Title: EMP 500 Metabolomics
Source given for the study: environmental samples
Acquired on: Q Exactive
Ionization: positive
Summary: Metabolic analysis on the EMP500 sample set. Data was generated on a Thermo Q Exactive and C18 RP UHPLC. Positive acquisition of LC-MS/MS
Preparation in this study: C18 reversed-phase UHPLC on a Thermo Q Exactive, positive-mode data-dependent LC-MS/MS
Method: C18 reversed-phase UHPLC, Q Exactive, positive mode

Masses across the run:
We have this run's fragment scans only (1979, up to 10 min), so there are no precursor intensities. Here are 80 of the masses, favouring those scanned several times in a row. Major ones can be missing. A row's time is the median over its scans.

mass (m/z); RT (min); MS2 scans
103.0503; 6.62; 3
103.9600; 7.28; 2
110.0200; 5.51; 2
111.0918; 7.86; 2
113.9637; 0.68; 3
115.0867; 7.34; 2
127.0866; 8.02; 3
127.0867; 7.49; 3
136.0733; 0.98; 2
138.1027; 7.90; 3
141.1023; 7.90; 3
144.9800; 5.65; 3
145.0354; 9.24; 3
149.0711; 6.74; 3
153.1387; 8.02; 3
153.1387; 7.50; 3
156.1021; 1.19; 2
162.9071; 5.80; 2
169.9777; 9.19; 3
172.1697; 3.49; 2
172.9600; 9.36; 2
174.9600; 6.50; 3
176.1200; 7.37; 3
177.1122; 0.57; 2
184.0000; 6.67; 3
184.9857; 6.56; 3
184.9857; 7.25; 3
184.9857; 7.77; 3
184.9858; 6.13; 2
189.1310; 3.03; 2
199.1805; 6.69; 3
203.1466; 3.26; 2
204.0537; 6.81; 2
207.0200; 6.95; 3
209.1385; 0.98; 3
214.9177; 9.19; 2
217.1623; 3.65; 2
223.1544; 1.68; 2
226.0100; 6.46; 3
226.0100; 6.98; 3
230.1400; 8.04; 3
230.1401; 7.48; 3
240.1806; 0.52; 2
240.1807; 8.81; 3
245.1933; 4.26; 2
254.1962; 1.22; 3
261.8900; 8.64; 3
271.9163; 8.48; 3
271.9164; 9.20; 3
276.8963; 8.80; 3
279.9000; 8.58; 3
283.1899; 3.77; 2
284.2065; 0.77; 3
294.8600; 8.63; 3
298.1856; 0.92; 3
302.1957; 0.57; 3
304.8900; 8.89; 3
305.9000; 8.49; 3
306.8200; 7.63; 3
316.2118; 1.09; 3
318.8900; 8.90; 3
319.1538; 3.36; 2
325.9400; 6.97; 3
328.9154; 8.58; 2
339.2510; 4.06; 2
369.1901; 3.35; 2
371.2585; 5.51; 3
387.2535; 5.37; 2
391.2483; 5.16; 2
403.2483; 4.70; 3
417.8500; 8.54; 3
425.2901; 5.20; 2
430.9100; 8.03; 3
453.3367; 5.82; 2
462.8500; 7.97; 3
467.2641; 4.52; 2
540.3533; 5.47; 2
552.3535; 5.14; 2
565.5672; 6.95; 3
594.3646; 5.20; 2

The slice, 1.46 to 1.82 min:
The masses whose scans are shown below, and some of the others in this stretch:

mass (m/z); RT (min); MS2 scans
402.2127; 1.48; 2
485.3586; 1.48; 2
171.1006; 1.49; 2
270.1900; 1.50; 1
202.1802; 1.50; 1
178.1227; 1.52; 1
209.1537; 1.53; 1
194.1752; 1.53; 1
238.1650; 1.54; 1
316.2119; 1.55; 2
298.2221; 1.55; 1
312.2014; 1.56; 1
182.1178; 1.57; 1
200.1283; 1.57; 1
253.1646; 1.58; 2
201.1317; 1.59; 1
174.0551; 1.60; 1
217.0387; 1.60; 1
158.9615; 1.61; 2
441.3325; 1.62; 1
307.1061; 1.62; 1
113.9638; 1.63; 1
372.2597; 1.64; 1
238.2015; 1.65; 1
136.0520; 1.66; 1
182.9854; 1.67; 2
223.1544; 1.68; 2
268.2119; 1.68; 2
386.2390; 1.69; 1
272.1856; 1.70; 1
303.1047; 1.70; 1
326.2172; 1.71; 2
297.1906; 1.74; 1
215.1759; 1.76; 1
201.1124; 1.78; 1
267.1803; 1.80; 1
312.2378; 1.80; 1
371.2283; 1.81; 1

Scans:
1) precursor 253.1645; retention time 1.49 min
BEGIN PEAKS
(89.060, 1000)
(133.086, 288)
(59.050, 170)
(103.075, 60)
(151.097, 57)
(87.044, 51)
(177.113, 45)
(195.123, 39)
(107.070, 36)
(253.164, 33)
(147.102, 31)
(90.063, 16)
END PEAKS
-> The ion is C11H25O6+. Likely class: Organooxygen compounds.

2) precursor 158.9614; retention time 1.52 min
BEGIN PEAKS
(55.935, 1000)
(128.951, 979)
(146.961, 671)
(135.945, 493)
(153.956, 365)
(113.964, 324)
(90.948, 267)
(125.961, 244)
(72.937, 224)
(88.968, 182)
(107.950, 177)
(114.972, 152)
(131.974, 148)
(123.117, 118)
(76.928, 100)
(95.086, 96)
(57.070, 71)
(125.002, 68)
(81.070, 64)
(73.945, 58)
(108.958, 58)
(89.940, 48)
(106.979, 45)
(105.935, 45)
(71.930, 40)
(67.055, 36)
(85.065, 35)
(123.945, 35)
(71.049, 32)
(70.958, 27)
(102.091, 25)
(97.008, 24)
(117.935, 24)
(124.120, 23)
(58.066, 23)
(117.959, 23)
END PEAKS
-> Likely salt cluster ion.

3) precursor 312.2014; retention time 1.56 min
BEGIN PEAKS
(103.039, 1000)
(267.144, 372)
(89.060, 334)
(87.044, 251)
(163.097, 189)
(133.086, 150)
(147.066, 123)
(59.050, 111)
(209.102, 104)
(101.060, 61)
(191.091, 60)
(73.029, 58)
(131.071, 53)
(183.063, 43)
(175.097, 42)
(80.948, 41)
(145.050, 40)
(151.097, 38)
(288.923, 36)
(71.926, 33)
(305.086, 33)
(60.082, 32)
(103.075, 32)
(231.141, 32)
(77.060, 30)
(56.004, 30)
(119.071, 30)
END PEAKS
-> Mass differences fit C2H7N to 267.144. C13H30NO7+; most likely C13H26O7 as [M+NH4]+. No structure assigned. A better scan would help confirm this.
Possible structures for C13H26O7 [M+NH4]+ (probability):
- CCOC(=O)CCOCCOCCOCCOCCO (0.11)
- CC(=O)COCCOCCOCCOCCOCCO (0.10)
- CCC(=O)OCCOCCOCCOCCOCCO (in silico) (0.07)
- OCCOCCOCCOCCOCCOCC1CO1 (0.06)
- O=CCCOCCOCCOCCOCCOCCO (in silico) (0.03)
- not listed (0.63)

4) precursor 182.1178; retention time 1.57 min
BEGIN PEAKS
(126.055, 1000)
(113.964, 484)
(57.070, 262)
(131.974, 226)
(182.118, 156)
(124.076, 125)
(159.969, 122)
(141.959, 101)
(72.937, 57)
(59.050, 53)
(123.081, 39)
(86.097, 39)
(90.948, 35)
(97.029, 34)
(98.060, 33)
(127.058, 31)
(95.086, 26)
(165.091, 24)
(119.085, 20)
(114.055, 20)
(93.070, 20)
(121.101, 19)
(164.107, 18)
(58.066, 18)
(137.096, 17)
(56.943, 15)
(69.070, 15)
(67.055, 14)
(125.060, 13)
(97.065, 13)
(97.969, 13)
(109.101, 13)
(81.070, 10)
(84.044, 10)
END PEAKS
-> Mass differences fit C4H8 to 126.055. C10H16NO2+; most likely C10H15NO2 as [M+H]+. No structure assigned.

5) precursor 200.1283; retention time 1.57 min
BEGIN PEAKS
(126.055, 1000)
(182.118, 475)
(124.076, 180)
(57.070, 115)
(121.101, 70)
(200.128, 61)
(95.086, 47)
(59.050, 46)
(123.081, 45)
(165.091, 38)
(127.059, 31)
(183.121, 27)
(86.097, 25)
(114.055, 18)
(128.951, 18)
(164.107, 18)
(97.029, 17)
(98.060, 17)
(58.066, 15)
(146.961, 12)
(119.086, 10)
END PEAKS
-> C10H18NO3+; most likely C10H17NO3 as [M+H]+. No structure assigned.

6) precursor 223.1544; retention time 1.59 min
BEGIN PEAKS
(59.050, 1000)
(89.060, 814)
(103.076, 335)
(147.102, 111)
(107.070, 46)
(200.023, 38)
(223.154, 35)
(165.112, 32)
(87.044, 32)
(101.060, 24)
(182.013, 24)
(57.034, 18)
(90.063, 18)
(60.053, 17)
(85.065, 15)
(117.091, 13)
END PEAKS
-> Fragments: 147.102 C7H15O3+, 103.076 C5H11O2+, 89.060 C4H9O2+, 59.050 C3H7O+. [M+H]+ of C10H22O5; probably Tetraglyme, COCCOCCOCCOCCOC or a near isomer. Likely class: Organooxygen compounds.
Possible structures for C10H22O5 [M+H]+ (probability):
- Tetraglyme, COCCOCCOCCOCCOC (0.39)
- CC(O)COC(C)COCCOCCO (in silico) (0.04)
- not listed (0.57)

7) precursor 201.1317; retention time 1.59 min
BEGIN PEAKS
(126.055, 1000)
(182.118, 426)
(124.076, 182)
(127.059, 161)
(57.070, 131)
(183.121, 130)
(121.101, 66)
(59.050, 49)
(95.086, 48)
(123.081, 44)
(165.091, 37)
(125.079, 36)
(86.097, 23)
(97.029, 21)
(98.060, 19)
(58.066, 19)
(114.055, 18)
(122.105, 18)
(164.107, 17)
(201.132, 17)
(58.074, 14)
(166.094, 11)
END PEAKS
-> C10H18NO3+; most likely C10H17NO3 as [M+H]+. No structure assigned. The selected precursor is its M+1 isotope peak.

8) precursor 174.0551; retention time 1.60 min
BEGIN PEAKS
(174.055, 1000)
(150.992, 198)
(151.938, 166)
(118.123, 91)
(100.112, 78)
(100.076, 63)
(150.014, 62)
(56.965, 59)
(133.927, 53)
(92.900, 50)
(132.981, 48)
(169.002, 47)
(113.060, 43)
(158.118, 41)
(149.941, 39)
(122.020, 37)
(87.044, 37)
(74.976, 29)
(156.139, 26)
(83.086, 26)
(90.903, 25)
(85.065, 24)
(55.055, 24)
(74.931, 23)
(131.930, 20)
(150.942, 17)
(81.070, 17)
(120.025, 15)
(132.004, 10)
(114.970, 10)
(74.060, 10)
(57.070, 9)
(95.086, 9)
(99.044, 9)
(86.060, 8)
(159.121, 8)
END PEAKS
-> The ion is C10H8NO2+. A better scan would help confirm this.

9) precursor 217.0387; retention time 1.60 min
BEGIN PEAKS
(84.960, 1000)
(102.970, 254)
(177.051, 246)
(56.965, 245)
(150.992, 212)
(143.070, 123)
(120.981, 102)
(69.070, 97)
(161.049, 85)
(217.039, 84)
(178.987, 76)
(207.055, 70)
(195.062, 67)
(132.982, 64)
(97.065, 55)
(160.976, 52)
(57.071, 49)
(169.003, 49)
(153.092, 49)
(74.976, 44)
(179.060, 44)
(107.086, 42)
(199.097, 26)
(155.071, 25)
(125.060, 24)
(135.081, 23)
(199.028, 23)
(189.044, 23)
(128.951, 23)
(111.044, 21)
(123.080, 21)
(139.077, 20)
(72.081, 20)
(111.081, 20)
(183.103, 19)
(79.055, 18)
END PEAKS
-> Likely calcium adduct ion: CaC7H13O5+.

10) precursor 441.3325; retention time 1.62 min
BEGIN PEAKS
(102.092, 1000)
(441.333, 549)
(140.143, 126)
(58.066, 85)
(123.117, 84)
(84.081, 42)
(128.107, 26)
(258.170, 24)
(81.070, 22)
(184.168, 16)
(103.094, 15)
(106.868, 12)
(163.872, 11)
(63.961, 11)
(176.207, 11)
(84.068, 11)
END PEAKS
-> Fragment formulas: 140.143 C9H18N+, 102.092 C5H12NO+. C24H45N2O5+; most likely C24H44N2O5 as [M+H]+. No structure assigned. Likely class: Piperidines.
Possible structures for C24H44N2O5 [M+H]+ (probability):
- CC1(C)CC(OC(=O)CCC(=O)OC2CC(C)(C)N(CCO)C(C)(C)C2)CC(C)(C)N1 (in silico) (0.16)
- not listed (0.84)

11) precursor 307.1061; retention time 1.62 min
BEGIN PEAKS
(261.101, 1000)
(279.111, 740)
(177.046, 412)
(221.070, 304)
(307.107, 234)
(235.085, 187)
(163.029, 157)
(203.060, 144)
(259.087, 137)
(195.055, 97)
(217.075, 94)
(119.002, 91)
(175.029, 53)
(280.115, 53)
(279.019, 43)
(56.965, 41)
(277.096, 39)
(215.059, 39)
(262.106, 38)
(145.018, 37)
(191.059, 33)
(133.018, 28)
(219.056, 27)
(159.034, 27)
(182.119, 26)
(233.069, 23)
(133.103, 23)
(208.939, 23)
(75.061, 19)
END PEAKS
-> Likely metal adduct ion.

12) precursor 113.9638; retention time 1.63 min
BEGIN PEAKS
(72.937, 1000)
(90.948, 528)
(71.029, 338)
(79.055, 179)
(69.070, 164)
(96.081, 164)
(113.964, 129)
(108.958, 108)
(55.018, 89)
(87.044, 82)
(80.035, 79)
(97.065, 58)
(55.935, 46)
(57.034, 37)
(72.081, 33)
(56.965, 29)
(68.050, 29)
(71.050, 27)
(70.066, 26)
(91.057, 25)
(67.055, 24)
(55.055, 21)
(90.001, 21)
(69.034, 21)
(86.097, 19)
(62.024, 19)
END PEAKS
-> Likely iron adduct ion: FeC2H4NO+.

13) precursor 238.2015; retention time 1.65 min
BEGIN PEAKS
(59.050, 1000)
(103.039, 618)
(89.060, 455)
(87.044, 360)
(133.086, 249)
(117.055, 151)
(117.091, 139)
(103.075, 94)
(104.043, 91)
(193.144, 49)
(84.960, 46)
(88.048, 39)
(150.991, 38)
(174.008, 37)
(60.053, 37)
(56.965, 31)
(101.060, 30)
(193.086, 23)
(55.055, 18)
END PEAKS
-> Best ion formula, uncertain: C11H28NO4+. A better scan would help confirm this.

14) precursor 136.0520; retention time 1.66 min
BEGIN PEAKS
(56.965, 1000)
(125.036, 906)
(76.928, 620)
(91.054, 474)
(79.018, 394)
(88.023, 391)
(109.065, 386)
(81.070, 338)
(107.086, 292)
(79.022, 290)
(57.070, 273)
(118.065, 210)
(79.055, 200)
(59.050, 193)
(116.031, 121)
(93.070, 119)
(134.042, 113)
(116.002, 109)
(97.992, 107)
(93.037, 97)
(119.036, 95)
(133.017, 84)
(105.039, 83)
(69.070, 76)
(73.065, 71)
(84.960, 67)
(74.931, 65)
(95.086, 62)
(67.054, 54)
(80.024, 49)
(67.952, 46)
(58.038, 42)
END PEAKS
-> By mass alone: 91.054 C7H7+, 79.055 C6H7+, 79.018 C5H3O+, 59.050 C3H7O+, 57.070 C4H9+. No formula scored well. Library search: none.

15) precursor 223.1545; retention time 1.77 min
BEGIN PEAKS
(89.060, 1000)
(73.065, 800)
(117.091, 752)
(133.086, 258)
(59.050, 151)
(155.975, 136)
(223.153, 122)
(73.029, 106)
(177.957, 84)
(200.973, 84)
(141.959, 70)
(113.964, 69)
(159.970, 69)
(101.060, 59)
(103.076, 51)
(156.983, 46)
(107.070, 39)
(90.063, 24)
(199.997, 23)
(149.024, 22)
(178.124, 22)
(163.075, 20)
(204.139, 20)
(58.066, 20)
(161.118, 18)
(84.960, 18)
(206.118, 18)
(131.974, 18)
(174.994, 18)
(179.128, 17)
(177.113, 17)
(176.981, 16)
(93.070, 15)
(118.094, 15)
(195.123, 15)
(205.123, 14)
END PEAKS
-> Tentatively 3,6,9,12-Tetraoxatetradecan-1-ol, CCOCCOCCOCCOCCO or a related isomer (C10H22O5, [M+H]+). Likely class: Organooxygen compounds.
Possible structures for C10H22O5 [M+H]+ (probability):
- 3,6,9,12-Tetraoxatetradecan-1-ol, CCOCCOCCOCCOCCO (0.46)
- not listed (0.54)

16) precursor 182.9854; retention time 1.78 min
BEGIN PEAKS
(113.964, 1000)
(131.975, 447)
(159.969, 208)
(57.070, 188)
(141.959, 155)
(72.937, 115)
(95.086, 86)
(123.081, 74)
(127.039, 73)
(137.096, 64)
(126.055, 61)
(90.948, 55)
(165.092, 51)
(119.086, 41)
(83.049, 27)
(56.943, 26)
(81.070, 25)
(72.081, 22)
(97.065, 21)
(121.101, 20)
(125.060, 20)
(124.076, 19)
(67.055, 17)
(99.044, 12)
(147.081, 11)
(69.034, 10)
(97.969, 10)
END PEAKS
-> Likely inorganic or metal-containing ion.

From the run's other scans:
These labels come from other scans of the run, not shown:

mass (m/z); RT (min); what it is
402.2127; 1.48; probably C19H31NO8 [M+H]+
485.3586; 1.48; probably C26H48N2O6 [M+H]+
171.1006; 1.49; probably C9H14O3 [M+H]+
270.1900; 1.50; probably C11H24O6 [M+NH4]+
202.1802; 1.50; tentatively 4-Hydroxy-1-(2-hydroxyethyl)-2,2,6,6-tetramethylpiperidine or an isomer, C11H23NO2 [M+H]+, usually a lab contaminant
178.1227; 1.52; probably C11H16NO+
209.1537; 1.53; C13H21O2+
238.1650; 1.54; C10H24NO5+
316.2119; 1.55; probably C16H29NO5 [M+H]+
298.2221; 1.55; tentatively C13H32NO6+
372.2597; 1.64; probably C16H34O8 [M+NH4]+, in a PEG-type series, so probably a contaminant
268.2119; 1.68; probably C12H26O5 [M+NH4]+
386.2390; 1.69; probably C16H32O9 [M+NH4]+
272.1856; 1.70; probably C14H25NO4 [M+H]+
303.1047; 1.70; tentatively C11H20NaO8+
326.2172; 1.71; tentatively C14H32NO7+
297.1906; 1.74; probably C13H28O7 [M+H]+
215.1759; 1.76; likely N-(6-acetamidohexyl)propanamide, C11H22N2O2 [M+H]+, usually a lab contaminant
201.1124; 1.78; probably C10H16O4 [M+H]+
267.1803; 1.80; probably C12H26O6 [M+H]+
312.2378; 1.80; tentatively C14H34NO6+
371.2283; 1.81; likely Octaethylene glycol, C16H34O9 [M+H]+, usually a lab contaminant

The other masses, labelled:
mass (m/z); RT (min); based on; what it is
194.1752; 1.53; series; likely a PEG-type polymer or detergent, in a series with steps of C2H4O
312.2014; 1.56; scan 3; probably C13H26O7 [M+NH4]+
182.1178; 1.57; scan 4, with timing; probably [M+H-H2O]+ of the molecule that gives 200.1283 (C10H17NO3)
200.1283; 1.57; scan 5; probably C10H17NO3 [M+H]+
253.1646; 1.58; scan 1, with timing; probably [M+H]+ of the molecule that gives 270.1900 (C11H24O6)
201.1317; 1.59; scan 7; perhaps an isotope peak of C10H18NO3+
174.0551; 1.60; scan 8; probably C10H8NO2+
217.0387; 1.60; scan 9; probably a calcium adduct ion
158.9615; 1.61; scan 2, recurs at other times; probably a salt cluster ion (perhaps background, or a peak's tail)
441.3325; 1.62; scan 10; probably C24H44N2O5 [M+H]+
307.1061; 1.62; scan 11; probably a metal adduct ion
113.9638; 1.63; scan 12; probably an iron adduct ion
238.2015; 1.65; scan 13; tentatively C11H28NO4+, in a PEG-type series, so probably a contaminant
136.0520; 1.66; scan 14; not assigned
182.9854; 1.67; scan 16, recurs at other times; probably an inorganic or metal-containing ion (perhaps background, or a peak's tail)
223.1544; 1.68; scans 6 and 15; likely Tetraglyme or an isomer, C10H22O5 [M+H]+, usually a lab contaminant

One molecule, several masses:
- At 1.50 min, 2 masses probably come from one molecule, C11H24O6: 270.1900 [M+NH4]+ and 253.1646 [M+H]+.
- At 1.57 min, 2 masses probably come from one molecule, C10H17NO3: 200.1283 [M+H]+ and 182.1178 [M+H-H2O]+.